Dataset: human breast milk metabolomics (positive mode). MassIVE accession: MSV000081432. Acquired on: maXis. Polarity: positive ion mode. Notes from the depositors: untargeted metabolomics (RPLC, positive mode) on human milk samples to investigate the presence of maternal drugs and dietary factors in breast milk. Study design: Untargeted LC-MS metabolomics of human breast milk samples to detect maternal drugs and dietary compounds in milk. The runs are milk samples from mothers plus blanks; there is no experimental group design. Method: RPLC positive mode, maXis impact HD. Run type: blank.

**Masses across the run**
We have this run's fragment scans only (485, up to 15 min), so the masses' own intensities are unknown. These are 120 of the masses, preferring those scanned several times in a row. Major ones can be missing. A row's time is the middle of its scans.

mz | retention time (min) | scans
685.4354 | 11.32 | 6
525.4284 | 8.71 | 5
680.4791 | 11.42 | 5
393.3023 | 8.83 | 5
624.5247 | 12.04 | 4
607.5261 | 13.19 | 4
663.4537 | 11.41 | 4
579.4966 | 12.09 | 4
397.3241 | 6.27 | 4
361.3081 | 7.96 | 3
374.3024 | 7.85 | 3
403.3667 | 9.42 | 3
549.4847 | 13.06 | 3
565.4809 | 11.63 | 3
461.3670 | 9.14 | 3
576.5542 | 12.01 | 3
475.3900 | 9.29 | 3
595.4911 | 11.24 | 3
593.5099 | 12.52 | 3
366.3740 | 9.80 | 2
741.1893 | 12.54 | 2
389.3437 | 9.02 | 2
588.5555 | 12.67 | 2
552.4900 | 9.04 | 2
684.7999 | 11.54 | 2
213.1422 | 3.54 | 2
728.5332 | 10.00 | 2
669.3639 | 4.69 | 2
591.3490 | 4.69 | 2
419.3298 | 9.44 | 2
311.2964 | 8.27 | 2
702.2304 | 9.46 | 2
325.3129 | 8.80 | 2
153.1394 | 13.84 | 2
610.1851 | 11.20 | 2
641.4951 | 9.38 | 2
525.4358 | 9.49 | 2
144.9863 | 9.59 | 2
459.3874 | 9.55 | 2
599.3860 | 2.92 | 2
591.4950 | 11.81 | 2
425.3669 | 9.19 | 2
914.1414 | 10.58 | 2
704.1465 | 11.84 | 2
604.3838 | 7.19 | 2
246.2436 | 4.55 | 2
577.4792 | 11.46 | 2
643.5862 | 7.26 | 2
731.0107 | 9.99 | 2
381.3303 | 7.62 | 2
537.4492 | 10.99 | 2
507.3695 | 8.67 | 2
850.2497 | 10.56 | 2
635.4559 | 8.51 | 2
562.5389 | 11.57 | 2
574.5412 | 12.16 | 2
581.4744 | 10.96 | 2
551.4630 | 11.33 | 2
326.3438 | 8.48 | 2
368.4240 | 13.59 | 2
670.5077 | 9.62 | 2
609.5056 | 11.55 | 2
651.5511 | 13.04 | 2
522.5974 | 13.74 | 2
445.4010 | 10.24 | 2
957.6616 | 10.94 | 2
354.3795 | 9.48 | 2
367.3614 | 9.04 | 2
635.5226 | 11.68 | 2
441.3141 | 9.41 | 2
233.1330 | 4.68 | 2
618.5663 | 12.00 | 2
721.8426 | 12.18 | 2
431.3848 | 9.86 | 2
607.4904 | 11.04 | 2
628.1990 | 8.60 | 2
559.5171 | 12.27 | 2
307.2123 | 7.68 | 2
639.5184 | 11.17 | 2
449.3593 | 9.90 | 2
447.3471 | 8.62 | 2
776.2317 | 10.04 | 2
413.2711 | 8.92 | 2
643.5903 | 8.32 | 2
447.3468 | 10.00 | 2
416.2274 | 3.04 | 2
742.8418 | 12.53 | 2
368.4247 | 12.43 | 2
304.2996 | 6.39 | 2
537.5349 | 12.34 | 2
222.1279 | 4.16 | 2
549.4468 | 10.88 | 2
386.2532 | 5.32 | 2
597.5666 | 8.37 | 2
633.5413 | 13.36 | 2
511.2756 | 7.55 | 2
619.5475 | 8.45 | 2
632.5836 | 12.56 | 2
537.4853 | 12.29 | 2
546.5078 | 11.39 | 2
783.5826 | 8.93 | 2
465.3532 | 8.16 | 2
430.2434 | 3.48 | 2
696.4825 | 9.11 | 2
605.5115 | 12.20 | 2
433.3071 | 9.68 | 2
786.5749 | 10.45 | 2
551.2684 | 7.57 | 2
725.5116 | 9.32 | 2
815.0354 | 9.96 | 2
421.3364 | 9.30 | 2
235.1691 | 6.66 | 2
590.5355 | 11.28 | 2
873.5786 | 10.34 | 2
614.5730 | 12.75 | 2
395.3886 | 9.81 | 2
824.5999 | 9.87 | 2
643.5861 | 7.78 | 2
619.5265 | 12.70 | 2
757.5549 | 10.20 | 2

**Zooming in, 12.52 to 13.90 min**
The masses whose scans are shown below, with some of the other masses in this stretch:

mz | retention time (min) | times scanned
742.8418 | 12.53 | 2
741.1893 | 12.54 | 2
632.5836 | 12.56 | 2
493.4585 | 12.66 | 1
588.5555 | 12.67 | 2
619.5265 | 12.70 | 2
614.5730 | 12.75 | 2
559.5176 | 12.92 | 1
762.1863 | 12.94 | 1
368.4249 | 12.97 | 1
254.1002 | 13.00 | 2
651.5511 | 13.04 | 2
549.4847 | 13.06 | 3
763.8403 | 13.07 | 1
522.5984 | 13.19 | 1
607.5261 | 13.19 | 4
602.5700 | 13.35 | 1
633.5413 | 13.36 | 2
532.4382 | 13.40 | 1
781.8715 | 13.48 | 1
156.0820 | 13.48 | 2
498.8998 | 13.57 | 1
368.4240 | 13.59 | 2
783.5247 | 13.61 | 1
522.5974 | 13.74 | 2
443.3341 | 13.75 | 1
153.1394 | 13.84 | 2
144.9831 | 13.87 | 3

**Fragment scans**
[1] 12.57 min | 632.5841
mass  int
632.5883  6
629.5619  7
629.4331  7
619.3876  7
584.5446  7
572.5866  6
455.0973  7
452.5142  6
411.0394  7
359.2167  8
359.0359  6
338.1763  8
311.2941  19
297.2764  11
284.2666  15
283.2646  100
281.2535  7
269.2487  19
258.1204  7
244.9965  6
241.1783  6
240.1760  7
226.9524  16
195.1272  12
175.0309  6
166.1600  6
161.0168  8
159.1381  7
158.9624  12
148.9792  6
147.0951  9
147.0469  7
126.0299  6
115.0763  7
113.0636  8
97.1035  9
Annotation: Small ions: 166.1600 C11H20N+. Ranked ion formulas (unconfirmed): C37H78NO6+, score 0.34.

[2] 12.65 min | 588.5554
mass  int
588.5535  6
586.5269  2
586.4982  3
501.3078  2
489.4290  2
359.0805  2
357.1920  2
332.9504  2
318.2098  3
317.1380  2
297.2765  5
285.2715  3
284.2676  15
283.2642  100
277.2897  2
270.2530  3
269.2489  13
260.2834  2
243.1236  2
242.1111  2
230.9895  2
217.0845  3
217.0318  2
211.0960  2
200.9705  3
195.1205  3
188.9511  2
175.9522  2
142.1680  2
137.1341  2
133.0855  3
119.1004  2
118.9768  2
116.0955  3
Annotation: Ranked ion formulas (unconfirmed): C35H74NO5+, score 0.48.

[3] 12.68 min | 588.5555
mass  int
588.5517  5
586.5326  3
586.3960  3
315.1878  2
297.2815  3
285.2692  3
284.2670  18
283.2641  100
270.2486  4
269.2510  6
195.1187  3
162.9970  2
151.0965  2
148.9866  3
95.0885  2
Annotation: Ranked ion formulas (unconfirmed): C35H74NO5+, score 0.46.

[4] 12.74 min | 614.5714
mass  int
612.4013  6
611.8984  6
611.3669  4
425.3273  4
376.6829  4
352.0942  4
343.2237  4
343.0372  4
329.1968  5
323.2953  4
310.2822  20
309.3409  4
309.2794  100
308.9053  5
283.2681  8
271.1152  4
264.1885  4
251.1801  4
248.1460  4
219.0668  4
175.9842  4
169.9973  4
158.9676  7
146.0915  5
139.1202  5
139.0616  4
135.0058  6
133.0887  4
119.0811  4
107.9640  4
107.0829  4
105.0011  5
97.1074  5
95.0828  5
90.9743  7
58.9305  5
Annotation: Best ion formula, uncertain: C37H76NO5+.
Annotated peaks: 323.2953: C21H39O2+; 309.2794: C20H37O2+

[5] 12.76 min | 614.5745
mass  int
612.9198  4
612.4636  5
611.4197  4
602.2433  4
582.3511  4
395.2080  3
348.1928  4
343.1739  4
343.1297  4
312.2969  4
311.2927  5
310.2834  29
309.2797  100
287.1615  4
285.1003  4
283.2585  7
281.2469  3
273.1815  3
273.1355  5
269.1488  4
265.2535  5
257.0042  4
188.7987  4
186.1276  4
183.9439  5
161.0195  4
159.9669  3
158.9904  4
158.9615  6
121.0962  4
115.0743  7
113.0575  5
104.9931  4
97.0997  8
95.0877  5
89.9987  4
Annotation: Best ion formula, uncertain: C37H76NO5+.
Annotated peaks: 311.2927: C20H39O2+; 309.2797: C20H37O2+; 265.2535: C18H33O+; 115.0743: C6H11O2+

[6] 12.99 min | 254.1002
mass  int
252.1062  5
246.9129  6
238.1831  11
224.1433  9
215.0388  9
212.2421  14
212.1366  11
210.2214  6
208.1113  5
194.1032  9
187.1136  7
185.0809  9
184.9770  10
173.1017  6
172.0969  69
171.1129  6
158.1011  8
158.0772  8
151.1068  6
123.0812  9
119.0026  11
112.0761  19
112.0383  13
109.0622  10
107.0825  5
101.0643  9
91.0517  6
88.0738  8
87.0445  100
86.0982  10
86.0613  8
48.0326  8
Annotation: Likely formula C10H17NO5 ([M+Na]+, ion C10H17NNaO5+). Class: Carboxylic acids and derivatives. A better scan would help confirm this.
Annotated peaks: 194.1032: C7H16NO5+ (loss of C3HNa); 185.0809: C9H13O4+ (loss of CH4NNaO); 172.0969: C8H14NO3+ (loss of C2H3NaO2); 123.0812: C8H11O+ (loss of C2H6NNaO4); 112.0761: C6H10NO+ (loss of C4H7NaO4); 109.0622: C5H10NaO+ (loss of C5H7NO4); 87.0445: C4H7O2+ (loss of C6H10NNaO3); 86.0982: C5H12N+ (loss of C5H5NaO5); 86.0613: C4H8NO+ (loss of C6H9NaO4)
Candidates for C10H17NO5 [M+Na]+, with the chance of each: 0.37 2-[acetyl(2-acetyloxyethyl)amino]ethyl acetate, CC(=O)OCCN(CCOC(C)=O)C(C)=O; 0.63 none of these

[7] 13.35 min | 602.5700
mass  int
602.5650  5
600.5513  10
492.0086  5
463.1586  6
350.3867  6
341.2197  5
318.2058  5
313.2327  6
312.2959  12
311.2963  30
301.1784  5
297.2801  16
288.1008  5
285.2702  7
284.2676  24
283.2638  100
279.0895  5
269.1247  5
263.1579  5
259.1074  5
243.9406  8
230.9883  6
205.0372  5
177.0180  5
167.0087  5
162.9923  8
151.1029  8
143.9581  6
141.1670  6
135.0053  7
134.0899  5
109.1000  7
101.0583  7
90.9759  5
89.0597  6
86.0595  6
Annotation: Small ions: 89.0597 C4H9O2+, 86.0595 C4H8NO+. Ranked ion formulas (unconfirmed): C36H76NO5+, score 0.26.

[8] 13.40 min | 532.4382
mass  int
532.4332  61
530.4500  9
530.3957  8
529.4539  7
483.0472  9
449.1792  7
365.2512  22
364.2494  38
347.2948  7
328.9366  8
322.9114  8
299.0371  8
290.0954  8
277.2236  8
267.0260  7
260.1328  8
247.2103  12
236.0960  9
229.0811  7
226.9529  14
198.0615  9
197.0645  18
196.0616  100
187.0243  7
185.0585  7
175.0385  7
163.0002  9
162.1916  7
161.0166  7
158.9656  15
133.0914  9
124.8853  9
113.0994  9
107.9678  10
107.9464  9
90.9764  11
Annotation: Best ion formula, uncertain: C33H58NO4+.
Annotated peaks: 532.4332: C33H58NO4+ (precursor); 364.2494: C21H34NO4+ (loss of C12H24); 347.2948: C23H39O2+ (loss of C10H19NO2); 196.0616: C9H10NO4+; 185.0585: C12H9O2+; 175.0385: C10H7O3+

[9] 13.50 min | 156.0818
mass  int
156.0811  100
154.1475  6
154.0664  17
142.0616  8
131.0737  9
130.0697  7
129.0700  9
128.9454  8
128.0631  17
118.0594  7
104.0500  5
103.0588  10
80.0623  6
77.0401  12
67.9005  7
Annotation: Likely formula C11H9N ([M+H]+, ion C11H10N+).

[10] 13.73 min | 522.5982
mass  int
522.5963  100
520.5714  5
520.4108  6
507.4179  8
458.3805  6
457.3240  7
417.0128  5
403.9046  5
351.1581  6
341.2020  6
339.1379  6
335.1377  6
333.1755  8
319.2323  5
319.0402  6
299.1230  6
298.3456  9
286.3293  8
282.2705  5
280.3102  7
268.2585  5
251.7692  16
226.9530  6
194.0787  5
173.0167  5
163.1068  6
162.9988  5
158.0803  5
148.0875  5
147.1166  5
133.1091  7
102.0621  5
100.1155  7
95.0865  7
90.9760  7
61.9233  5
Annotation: Best ion formula, uncertain: C36H76N+.

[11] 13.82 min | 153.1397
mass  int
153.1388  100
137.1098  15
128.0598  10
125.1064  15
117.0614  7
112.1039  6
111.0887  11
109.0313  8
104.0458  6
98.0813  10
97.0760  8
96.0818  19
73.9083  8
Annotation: Composition C9H17N2+; not identified further.

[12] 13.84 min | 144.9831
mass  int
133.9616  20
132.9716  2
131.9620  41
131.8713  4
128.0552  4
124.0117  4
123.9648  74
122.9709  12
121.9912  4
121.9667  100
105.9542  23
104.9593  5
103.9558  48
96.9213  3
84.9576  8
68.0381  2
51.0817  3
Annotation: Reads as inorganic or metal-containing ion.

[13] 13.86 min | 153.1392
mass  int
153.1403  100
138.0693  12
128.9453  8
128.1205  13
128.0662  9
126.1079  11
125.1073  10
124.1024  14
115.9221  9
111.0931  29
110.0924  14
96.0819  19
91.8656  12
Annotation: Composition C9H17N2+; not identified further.

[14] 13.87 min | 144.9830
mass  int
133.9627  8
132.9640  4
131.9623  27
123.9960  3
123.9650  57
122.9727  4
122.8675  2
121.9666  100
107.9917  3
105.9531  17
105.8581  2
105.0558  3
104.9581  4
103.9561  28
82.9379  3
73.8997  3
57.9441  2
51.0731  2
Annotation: Reads as inorganic or metal-containing ion.

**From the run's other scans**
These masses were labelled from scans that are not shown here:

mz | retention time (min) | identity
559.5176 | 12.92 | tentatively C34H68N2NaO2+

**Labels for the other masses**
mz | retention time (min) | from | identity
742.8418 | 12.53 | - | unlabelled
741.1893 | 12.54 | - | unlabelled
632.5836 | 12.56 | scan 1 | unlabelled
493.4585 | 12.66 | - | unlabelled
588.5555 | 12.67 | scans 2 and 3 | unlabelled
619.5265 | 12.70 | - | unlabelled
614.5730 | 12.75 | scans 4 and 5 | tentatively C37H76NO5+
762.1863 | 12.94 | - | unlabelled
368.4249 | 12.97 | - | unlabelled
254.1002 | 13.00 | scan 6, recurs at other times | probably C10H17NO5 [M+Na]+ (perhaps background, or a peak's tail)
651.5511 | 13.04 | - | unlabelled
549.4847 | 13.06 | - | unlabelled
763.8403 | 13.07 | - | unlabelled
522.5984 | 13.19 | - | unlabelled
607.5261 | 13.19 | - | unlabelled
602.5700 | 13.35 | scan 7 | unlabelled
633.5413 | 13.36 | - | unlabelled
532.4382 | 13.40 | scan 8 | tentatively C33H58NO4+
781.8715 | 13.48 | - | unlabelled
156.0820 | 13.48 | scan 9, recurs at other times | probably C11H9N [M+H]+ (perhaps background, or a peak's tail)
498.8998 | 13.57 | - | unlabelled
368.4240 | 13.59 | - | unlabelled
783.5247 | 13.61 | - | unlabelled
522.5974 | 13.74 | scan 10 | tentatively C36H76N+
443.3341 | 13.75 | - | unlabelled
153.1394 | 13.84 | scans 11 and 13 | probably C9H17N2+
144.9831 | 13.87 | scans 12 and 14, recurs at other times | probably an inorganic or metal-containing ion (perhaps background, or a peak's tail)